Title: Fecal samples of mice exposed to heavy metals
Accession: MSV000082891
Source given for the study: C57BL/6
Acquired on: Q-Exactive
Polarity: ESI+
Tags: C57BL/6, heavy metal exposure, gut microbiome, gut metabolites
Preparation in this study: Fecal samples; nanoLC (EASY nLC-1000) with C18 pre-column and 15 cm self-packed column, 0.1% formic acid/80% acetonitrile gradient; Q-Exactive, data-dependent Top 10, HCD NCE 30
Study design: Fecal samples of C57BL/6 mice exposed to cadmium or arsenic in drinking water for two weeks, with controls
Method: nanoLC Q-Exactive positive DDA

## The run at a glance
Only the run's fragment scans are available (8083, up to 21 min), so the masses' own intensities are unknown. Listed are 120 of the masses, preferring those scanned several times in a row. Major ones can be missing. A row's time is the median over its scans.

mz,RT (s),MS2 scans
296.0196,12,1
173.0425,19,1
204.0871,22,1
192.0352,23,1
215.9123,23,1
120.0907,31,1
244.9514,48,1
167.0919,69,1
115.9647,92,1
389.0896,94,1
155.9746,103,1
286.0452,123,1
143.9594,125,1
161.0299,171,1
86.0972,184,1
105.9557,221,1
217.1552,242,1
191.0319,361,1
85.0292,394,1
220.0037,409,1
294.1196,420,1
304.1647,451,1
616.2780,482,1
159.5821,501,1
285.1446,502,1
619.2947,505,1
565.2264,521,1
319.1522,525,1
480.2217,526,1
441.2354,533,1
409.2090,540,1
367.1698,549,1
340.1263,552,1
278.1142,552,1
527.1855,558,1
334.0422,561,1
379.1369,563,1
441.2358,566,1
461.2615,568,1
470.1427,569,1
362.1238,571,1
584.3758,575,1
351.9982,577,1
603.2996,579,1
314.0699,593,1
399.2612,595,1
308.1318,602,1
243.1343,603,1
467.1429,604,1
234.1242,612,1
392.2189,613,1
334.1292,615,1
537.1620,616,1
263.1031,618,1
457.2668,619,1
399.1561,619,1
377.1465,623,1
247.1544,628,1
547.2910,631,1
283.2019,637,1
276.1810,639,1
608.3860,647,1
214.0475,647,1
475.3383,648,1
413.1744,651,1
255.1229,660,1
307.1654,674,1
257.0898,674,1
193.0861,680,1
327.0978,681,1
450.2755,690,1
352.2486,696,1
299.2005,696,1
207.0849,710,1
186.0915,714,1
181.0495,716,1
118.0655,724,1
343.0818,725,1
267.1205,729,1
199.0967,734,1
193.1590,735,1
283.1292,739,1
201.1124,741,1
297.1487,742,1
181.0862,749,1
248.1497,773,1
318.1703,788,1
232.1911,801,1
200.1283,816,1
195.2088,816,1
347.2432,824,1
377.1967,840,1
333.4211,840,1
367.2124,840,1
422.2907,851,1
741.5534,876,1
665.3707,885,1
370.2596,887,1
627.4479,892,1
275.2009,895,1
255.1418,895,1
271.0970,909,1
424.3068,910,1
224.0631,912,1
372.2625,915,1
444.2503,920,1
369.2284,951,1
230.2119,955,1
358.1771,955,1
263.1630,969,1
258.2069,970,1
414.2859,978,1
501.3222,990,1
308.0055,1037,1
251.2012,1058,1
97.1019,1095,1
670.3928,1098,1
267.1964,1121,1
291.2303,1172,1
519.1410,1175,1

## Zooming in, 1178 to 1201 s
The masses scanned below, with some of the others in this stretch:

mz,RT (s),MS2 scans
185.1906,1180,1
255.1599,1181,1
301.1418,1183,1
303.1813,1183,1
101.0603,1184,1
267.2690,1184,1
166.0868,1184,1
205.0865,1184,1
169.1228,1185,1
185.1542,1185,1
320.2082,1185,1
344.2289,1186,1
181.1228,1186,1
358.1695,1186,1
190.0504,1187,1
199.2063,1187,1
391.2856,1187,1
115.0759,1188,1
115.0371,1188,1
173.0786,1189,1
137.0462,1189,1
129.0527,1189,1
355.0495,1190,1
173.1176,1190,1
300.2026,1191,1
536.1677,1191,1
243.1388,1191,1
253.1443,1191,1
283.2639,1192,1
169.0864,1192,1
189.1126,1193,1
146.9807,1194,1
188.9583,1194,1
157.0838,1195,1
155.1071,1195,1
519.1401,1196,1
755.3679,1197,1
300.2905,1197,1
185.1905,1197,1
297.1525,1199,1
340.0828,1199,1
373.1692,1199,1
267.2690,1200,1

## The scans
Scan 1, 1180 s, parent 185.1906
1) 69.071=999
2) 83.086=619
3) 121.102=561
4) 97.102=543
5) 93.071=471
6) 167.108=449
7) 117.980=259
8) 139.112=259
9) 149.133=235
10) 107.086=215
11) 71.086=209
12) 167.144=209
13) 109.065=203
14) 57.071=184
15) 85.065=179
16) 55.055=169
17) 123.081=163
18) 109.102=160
Ion C12H25O+, likely [M+H]+ of C12H24O; structure open.

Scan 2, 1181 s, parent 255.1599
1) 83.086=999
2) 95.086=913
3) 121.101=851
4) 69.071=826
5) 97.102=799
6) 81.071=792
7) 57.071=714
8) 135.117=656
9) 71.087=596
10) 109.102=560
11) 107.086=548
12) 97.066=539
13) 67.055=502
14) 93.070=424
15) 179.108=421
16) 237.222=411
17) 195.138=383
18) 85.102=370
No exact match. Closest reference: Dodecanedioic acid, O=C(O)CCCCCCCCCCC(=O)O ([M+H-H2O]+ 213.1485), shifted by +42.0106 (+C2H2O). Ion formula C14H23O4+. The formula is firmer than the structure.
Annotated peaks:
  57.071 C4H9+
  67.055 C5H7+
  69.071 C5H9+
  71.087 C5H11+
  81.071 C6H9+
  83.086 C6H11+
  85.102 C6H13+
  93.070 C7H9+
  95.086 C7H11+
  97.066 C6H9O+
  97.102 C7H13+
  107.086 C8H11+
  109.102 C8H13+
  121.101 C9H13+
  135.117 C10H15+

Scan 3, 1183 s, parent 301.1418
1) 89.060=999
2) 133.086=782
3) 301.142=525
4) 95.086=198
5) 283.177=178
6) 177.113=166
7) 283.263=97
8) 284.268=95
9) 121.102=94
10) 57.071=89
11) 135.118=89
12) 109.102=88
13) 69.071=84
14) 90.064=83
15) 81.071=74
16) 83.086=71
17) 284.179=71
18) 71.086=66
Tentatively Dibutyl phthalate, CCCCOC(=O)c1ccccc1C(=O)OCCCC or a related isomer (C16H22O4, [M+Na]+). Confidence 0.61. Likely class: Benzene and substituted derivatives. This ion alone may not settle the call.
Annotated peaks:
  57.071 C4H9+
  69.071 C5H9+
  71.086 C5H11+
  81.071 C6H9+
  83.086 C6H11+
  95.086 C7H11+
  109.102 C8H13+
  121.102 C9H13+
  135.118 C10H15+
  301.142 C16H22NaO4+ (precursor)

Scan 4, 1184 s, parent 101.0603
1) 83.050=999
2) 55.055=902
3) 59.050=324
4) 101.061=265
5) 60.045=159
Ion C5H9O2+, likely [M+H]+ of C5H8O2; structure open. Confidence 1.00. Likely class: Lactones.
Annotated peaks:
  55.055 C4H7+
  59.050 C3H7O+
  83.050 C5H7O+
  101.061 C5H9O2+ (precursor)
Structure candidates for C5H8O2 [M+H]+, most likely first:
  Gamma-Valerolactone, CC1CCC(=O)O1 (27%)
  4-ethyloxetan-2-one, CCC1CC(=O)O1 (4%)
  5-valerolactone, O=C1CCCCO1 (4%)
  pent-2-enoic acid, CCC=CC(=O)O (4%)
  something else (61%)

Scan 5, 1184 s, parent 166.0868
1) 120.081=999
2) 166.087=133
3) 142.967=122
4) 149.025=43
Ion C9H12NO2+, likely [M+H]+ of C9H11NO2; structure open. Confidence 0.99.
Annotated peaks:
  120.081 C8H10N+
  166.087 C9H12NO2+ (precursor)
Structure candidates for C9H11NO2 [M+H]+, most likely first:
  Atrolactamide, CC(O)(C(N)=O)c1ccccc1 (14%)
  something else (86%)

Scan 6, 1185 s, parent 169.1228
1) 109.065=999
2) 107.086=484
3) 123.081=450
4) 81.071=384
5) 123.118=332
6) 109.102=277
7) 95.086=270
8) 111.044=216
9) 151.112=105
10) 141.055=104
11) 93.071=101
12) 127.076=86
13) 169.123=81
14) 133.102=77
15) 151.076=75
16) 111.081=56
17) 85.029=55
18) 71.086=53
Composition C10H17O2+; not identified further. Confidence 1.00.
Annotated peaks:
  71.086 C5H11+
  81.071 C6H9+
  85.029 C4H5O2+
  93.071 C7H9+
  95.086 C7H11+
  107.086 C8H11+
  109.065 C7H9O+
  109.102 C8H13+
  111.044 C6H7O2+
  111.081 C7H11O+
  123.081 C8H11O+
  123.118 C9H15+
  127.076 C7H11O2+
  133.102 C10H13+
  151.112 C10H15O+
  169.123 C10H17O2+ (precursor)

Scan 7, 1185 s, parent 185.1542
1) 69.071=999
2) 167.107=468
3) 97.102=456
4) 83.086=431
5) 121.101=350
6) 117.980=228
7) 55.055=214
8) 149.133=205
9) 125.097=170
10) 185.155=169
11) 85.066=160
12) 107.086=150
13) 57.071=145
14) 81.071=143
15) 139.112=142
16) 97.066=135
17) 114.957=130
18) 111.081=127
Ion C11H21O2+, likely [M+H]+ of C11H20O2; structure open. Confidence 0.98.
Annotated peaks:
  55.055 C4H7+
  57.071 C4H9+
  69.071 C5H9+
  81.071 C6H9+
  83.086 C6H11+
  85.066 C5H9O+
  97.066 C6H9O+
  97.102 C7H13+
  107.086 C8H11+
  111.081 C7H11O+
  121.101 C9H13+
  125.097 C8H13O+
  139.112 C9H15O+
  149.133 C11H17+
  185.155 C11H21O2+ (precursor)
Structure candidates for C11H20O2 [M+H]+, most likely first:
  3,7-dimethyloct-6-en-1-yl formate, CC(C)=CCCC(C)CCOC=O (21%)
  6E-Nonenyl acetate, CCC=CCCCCCOC(C)=O (11%)
  [(Z)-dec-4-enyl] formate, CCCCCC=CCCCOC=O (6%)
  CCCCCCC1(C)CCC(=O)O1 (5%)
  delta-Undecalactone, CCCCCCC1CCCC(=O)O1 (5%)
  something else (52%)

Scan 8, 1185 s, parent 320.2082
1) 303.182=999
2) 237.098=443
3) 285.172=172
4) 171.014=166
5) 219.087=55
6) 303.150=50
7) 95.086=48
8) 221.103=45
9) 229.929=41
Losses from the precursor: NH3 to 303.182, H2O + NH3 to 285.172. No confident formula. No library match.

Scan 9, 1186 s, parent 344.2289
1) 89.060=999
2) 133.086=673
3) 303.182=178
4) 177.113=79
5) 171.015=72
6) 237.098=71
C14H30O8, seen as [M+NH4]+; assigned to heptaethylene glycol, OCCOCCOCCOCCOCCOCCOCCO. Confidence 0.92. Likely class: Organooxygen compounds.
Annotated peaks:
  89.060 C4H9O2+ (piece *CCOCCO)
  133.086 C6H13O3+ (piece *CCOCCOCCO)
  177.113 C8H17O4+ (piece *CCOCCOCCOCCO)
Structure candidates for C14H30O8 [M+NH4]+, most likely first:
  heptaethylene glycol, OCCOCCOCCOCCOCCOCCOCCO (92%)
  something else (8%)

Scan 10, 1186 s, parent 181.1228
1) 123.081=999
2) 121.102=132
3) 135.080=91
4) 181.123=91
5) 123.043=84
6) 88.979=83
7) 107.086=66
Ion C11H17O2+, likely [M+H]+ of C11H16O2; structure open. Confidence 0.94.
Annotated peaks:
  107.086 C8H11+
  121.102 C9H13+
  123.081 C8H11O+
  135.080 C9H11O+
  181.123 C11H17O2+ (precursor)
Structure candidates for C11H16O2 [M+H]+, most likely first:
  3,4,4-trimethyl-5-(2-oxopropyl)cyclopent-2-en-1-one, CC(=O)CC1C(=O)C=C(C)C1(C)C (7%)
  3-methyl-2-(3-oxobutyl)cyclohex-2-en-1-one, CC(=O)CCC1=C(C)CCCC1=O (6%)
  something else (87%)

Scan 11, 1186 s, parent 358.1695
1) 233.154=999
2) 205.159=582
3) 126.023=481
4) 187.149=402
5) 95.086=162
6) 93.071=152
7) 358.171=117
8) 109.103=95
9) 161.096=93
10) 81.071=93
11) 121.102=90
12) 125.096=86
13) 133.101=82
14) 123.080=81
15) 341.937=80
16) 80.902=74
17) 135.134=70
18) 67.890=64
Ion formula probably C17H28NO5S+. Confidence 0.65.
Annotated peaks:
  81.071 C6H9+
  93.071 C7H9+
  95.086 C7H11+
  109.103 C8H13+
  121.102 C9H13+
  123.080 C8H11O+
  125.096 C8H13O+
  126.023 C2H8NO3S+
  133.101 C10H13+
  161.096 C11H13O+
  187.149 C14H19+
  205.159 C14H21O+
  233.154 C15H21O2+
  358.171 C17H28NO5S+ (precursor)

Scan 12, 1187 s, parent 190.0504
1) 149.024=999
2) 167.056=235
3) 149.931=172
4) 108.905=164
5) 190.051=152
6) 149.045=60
Ion formula probably C10H8NO3+. This ion alone may not settle the call. Confidence 0.58.
Annotated peaks:
  149.024 C8H5O3+
  190.051 C10H8NO3+ (precursor)

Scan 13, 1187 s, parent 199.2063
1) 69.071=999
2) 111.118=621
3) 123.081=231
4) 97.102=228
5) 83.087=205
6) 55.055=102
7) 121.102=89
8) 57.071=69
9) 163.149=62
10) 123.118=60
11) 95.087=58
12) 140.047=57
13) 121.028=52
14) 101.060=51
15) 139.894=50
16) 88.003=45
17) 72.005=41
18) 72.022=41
Ion C13H27O+, likely [M+H]+ of C13H26O; structure open. Confidence 0.94.
Annotated peaks:
  55.055 C4H7+
  57.071 C4H9+
  69.071 C5H9+
  83.087 C6H11+
  95.087 C7H11+
  97.102 C7H13+
  111.118 C8H15+

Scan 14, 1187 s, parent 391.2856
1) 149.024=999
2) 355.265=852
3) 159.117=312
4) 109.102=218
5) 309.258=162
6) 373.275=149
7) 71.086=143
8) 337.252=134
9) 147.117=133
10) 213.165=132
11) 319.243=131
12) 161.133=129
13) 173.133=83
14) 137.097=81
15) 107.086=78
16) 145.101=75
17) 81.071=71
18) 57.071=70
Composition C24H39O4+; not identified further. Confidence 1.00. Likely class: Steroids and steroid derivatives.
Annotated peaks:
  57.071 C4H9+
  71.086 C5H11+
  81.071 C6H9+
  107.086 C8H11+
  109.102 C8H13+
  137.097 C9H13O+
  145.101 C11H13+
  147.117 C11H15+
  149.024 C8H5O3+
  159.117 C12H15+
  161.133 C12H17+
  173.133 C13H17+
  213.165 C16H21+
  309.258 C23H33+
  319.243 C24H31+
  355.265 C24H35O2+
  373.275 C24H37O3+

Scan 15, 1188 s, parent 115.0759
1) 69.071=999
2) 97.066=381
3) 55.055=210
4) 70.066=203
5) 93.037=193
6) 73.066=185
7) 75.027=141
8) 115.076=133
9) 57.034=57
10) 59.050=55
Best formula C6H10O2 as [M+H]+; not identified further.
Annotated peaks:
  55.055 C4H7+
  57.034 C3H5O+
  59.050 C3H7O+
  69.071 C5H9+
  73.066 C4H9O+
  97.066 C6H9O+
  115.076 C6H11O2+ (precursor)

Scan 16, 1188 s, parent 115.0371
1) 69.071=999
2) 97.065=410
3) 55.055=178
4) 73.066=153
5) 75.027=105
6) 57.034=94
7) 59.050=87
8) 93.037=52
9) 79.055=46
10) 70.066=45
Ion formula probably C3H8NaO3+. This ion alone may not settle the call. Some main peaks are unassigned, so the spectrum may be mixed.

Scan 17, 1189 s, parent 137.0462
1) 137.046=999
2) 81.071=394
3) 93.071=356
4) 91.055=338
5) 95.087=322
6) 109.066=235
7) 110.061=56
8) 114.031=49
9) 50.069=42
Ion C5H5N4O+, likely [M+H]+ of C5H4N4O; structure open.

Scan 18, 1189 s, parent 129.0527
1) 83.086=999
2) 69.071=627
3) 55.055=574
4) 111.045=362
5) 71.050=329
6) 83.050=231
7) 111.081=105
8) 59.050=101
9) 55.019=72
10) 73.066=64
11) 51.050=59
By mass alone: 73.066 C4H9O+, 59.050 C3H7O+, 55.019 C3H3O+. No confident formula. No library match.

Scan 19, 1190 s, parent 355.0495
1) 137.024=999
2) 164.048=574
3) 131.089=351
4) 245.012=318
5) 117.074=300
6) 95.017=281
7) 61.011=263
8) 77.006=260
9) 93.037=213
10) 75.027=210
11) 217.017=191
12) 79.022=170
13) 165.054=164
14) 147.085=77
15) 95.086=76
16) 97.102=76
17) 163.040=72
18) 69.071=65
Formula candidates: C15H15O8S+ 0.82. Top candidate: [M+H]+ of C15H14O8S. If C15H15O8S+: assigned product ions: 245.012 C9H9O6S+, 217.017 C8H9O5S+, 163.040 C9H7O3+, 137.024 C7H5O3+, 95.086 C7H11+, 95.017 C2H7O2S+, 93.037 C3H9OS+, 79.022 C2H7OS+, 77.006 C2H5OS+, 75.027 C3H7S+, 69.071 C5H9+, 61.011 C2H5S+. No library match.

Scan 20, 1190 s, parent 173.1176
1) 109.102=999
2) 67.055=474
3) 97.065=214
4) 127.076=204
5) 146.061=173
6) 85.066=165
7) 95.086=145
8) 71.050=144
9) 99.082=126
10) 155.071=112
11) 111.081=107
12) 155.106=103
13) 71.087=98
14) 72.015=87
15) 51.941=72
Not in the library, but it fragments like FA 9:2 offset by +18.0106 = +H2O. Ion formula C9H17O3+. The formula is firmer than the structure.
Annotated peaks:
  67.055 C5H7+
  71.050 C4H7O+
  85.066 C5H9O+
  95.086 C7H11+
  97.065 C6H9O+
  99.082 C6H11O+
  109.102 C8H13+
  111.081 C7H11O+
  127.076 C7H11O2+

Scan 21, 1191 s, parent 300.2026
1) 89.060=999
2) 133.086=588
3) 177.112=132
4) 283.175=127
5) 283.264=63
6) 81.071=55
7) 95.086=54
C12H26O7, seen as [M+NH4]+; assigned to Hexaethylene glycol, OCCOCCOCCOCCOCCOCCO. Confidence 0.90. Likely class: Organooxygen compounds.
Annotated peaks:
  81.071 C6H9+
  89.060 C4H9O2+ (piece *CCOCCO)
  95.086 C7H11+
  133.086 C6H13O3+ (piece *CCOCCOCCO)
Structure candidates for C12H26O7 [M+NH4]+, most likely first:
  Hexaethylene glycol, OCCOCCOCCOCCOCCOCCO (90%)
  something else (10%)

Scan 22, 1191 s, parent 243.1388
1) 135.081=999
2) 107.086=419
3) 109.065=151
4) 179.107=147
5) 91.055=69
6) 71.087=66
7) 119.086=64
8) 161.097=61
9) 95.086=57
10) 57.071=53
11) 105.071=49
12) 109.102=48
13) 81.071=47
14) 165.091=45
Ion formula probably C16H19O2+. Confidence 0.85.
Annotated peaks:
  57.071 C4H9+
  71.087 C5H11+
  81.071 C6H9+
  91.055 C7H7+
  95.086 C7H11+
  105.071 C8H9+
  107.086 C8H11+
  109.065 C7H9O+
  109.102 C8H13+
  119.086 C9H11+
  135.081 C9H11O+
  161.097 C11H13O+
  165.091 C10H13O2+
  179.107 C11H15O2+

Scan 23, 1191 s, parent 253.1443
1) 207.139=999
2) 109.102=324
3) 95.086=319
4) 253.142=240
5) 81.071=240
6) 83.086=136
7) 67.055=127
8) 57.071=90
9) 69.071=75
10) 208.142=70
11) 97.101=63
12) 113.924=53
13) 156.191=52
Composition C14H21O4+; not identified further. Confidence 0.98.
Annotated peaks:
  57.071 C4H9+
  67.055 C5H7+
  69.071 C5H9+
  81.071 C6H9+
  83.086 C6H11+
  95.086 C7H11+
  97.101 C7H13+
  109.102 C8H13+
  207.139 C13H19O2+
  253.142 C14H21O4+ (precursor)

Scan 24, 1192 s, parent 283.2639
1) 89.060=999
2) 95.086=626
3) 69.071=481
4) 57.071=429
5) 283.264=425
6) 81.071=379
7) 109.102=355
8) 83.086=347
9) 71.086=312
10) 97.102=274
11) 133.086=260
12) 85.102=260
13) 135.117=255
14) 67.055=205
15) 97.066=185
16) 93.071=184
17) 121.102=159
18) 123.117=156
Ion C18H35O2+, likely [M+H]+ of C18H34O2; structure open. Confidence 0.82.
Annotated peaks:
  57.071 C4H9+
  67.055 C5H7+
  69.071 C5H9+
  71.086 C5H11+
  81.071 C6H9+
  83.086 C6H11+
  85.102 C6H13+
  93.071 C7H9+
  95.086 C7H11+
  97.066 C6H9O+
  97.102 C7H13+
  109.102 C8H13+
  121.102 C9H13+
  123.117 C9H15+
  135.117 C10H15+
  283.264 C18H35O2+ (precursor)

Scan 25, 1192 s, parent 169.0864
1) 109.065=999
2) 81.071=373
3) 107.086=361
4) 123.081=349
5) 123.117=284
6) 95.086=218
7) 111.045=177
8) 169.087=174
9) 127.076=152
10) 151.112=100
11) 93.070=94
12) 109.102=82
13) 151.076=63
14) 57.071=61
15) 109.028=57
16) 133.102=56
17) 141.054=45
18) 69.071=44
Ion C9H13O3+, likely [M+H]+ of C9H12O3; structure open. Confidence 0.90.
Annotated peaks:
  57.071 C4H9+
  69.071 C5H9+
  81.071 C6H9+
  93.070 C7H9+
  95.086 C7H11+
  107.086 C8H11+
  109.028 C6H5O2+
  109.065 C7H9O+
  111.045 C6H7O2+
  123.081 C8H11O+
  127.076 C7H11O2+
  141.054 C7H9O3+
  151.076 C9H11O2+
  169.087 C9H13O3+ (precursor)
Structure candidates for C9H12O3 [M+H]+, most likely first:
  3-methyl-2-(3-oxobutyl)-2H-furan-5-one, CC(=O)CCC1OC(=O)C=C1C (21%)
  3,5-dimethyl-5-(2-oxopropyl)furan-2-one, CC(=O)CC1(C)C=C(C)C(=O)O1 (10%)
  CC(=O)CCC1=C(C)COC1=O (in silico) (5%)
  something else (64%)

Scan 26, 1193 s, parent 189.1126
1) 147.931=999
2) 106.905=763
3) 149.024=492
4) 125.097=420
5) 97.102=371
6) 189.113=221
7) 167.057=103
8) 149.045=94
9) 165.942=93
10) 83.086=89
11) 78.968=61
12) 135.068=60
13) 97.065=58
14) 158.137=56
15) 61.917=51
Ion C9H17O4+, likely [M+H]+ of C9H16O4; structure open. Some main peaks are unassigned, so the spectrum may be mixed.

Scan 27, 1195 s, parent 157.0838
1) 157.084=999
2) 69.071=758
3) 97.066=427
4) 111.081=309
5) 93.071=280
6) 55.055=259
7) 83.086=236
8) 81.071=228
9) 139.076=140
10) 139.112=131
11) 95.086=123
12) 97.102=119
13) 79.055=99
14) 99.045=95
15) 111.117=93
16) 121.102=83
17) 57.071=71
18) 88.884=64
Likely 2-(2-Ethoxyethoxy)ethanol, CCOCCOCCO (C6H14O3, [M+Na]+). Confidence 0.75. Likely class: Organooxygen compounds. This ion alone may not settle the call.
Annotated peaks:
  55.055 C4H7+
  57.071 C4H9+
  69.071 C5H9+
  79.055 C6H7+
  81.071 C6H9+
  83.086 C6H11+
  97.066 C6H9O+
  157.084 C6H14NaO3+ (precursor)

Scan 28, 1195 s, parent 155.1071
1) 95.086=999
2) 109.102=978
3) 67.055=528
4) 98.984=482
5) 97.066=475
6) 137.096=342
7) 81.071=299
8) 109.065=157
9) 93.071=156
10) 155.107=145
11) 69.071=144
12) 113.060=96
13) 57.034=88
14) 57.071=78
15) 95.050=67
Ion C9H15O2+, likely [M+H]+ of C9H14O2; structure open. Confidence 0.85.
Annotated peaks:
  57.034 C3H5O+
  57.071 C4H9+
  67.055 C5H7+
  69.071 C5H9+
  81.071 C6H9+
  93.071 C7H9+
  95.050 C6H7O+
  95.086 C7H11+
  97.066 C6H9O+
  109.065 C7H9O+
  109.102 C8H13+
  113.060 C6H9O2+
  137.096 C9H13O+
  155.107 C9H15O2+ (precursor)

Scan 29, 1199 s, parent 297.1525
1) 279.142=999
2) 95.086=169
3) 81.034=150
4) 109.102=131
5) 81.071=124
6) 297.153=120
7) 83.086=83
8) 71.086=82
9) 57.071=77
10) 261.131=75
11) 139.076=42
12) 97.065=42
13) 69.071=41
Ion C16H25O3S+; neutral C16H24O3S, RDBE 5; structure open.
Annotated peaks:
  57.071 C4H9+
  69.071 C5H9+
  71.086 C5H11+
  81.034 C5H5O+
  81.071 C6H9+
  83.086 C6H11+
  95.086 C7H11+
  97.065 C6H9O+
  109.102 C8H13+
  139.076 C8H11O2+
  261.131 C16H21OS+
  279.142 C16H23O2S+
  297.153 C16H25O3S+ (precursor)

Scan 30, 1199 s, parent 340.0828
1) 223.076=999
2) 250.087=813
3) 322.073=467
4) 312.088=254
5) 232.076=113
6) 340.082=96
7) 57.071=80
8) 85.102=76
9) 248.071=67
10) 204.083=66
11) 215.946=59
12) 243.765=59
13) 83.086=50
Ion C18H14NO6+, likely [M+H]+ of C18H13NO6; structure open. Confidence 0.85.
Annotated peaks:
  223.076 C15H11O2+
  232.076 C16H10NO+
  250.087 C16H12NO2+
  312.088 C17H14NO5+
  322.073 C18H12NO5+
  340.082 C18H14NO6+ (precursor)
Structure candidates for C18H13NO6 [M+H]+, most likely first:
  O=C(O)c1ccc2c(c1)C(=O)N(C(Cc1ccccc1)C(=O)O)C2=O (19%)
  3,4-bis(4-hydroxyphenyl)-1H-pyrrole-2,5-dicarboxylic acid, O=C(O)c1[nH]c(C(=O)O)c(-c2ccc(O)cc2)c1-c1ccc(O)cc1 (10%)
  something else (71%)

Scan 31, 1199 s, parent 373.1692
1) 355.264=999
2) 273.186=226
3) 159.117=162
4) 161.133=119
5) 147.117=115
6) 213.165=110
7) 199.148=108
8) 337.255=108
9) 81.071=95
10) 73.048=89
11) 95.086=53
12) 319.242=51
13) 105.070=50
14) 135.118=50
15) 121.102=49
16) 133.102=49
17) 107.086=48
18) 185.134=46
By mass alone: 161.133 C12H17+, 159.117 C12H15+, 147.117 C11H15+, 95.086 C7H11+, 81.071 C6H9+. No confident formula. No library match.

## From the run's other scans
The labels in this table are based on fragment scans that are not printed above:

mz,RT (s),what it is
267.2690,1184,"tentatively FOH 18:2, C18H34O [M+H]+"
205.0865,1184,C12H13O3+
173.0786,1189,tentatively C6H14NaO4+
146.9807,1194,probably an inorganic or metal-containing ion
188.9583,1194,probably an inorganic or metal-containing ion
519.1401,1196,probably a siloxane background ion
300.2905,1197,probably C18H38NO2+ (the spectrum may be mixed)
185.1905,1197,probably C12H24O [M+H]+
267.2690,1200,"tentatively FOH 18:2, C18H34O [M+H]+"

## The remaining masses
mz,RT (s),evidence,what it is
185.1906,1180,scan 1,probably C12H24O [M+H]+
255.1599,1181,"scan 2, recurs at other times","C14H23O4+ (perhaps background, or a peak's tail)"
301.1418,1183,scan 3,"tentatively Dibutyl phthalate or an isomer, C16H22O4 [M+Na]+, usually a lab contaminant"
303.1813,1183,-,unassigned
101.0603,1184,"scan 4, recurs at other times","probably C5H8O2 [M+H]+ (perhaps background, or a peak's tail)"
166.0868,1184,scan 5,probably C9H11NO2 [M+H]+
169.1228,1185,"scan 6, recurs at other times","C10H17O2+ (perhaps background, or a peak's tail)"
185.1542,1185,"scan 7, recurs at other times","probably C11H20O2 [M+H]+ (perhaps background, or a peak's tail)"
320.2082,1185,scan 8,unassigned
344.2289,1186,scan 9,"heptaethylene glycol, C14H30O8 [M+NH4]+, usually a lab contaminant"
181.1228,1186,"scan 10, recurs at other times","probably C11H16O2 [M+H]+ (perhaps background, or a peak's tail)"
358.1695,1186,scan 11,tentatively C17H28NO5S+
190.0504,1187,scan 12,tentatively C10H8NO3+
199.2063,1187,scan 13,probably C13H26O [M+H]+
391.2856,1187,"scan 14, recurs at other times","C24H39O4+ (perhaps background, or a peak's tail)"
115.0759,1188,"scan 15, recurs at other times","probably C6H10O2 [M+H]+ (perhaps background, or a peak's tail)"
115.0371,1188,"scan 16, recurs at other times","tentatively C3H8NaO3+ (the spectrum may be mixed) (perhaps background, or a peak's tail)"
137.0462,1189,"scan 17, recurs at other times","probably C5H4N4O [M+H]+ (perhaps background, or a peak's tail)"
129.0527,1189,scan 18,unassigned
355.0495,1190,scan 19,unassigned
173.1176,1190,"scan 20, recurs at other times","C9H17O3+ (perhaps background, or a peak's tail)"
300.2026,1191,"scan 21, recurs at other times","Hexaethylene glycol, C12H26O7 [M+NH4]+, usually a lab contaminant (perhaps background, or a peak's tail)"
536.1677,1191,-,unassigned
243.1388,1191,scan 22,tentatively C16H19O2+
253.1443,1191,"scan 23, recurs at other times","C14H21O4+ (perhaps background, or a peak's tail)"
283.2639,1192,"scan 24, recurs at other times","probably C18H34O2 [M+H]+ (perhaps background, or a peak's tail)"
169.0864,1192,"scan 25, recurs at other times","probably C9H12O3 [M+H]+ (perhaps background, or a peak's tail)"
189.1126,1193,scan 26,probably C9H16O4 [M+H]+ (the spectrum may be mixed)
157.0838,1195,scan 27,"likely 2-(2-Ethoxyethoxy)ethanol, C6H14O3 [M+Na]+, usually a lab contaminant"
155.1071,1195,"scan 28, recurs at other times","probably C9H14O2 [M+H]+ (perhaps background, or a peak's tail)"
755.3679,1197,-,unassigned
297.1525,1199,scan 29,C16H25O3S+
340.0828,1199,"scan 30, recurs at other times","probably C18H13NO6 [M+H]+ (perhaps background, or a peak's tail)"
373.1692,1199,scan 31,unassigned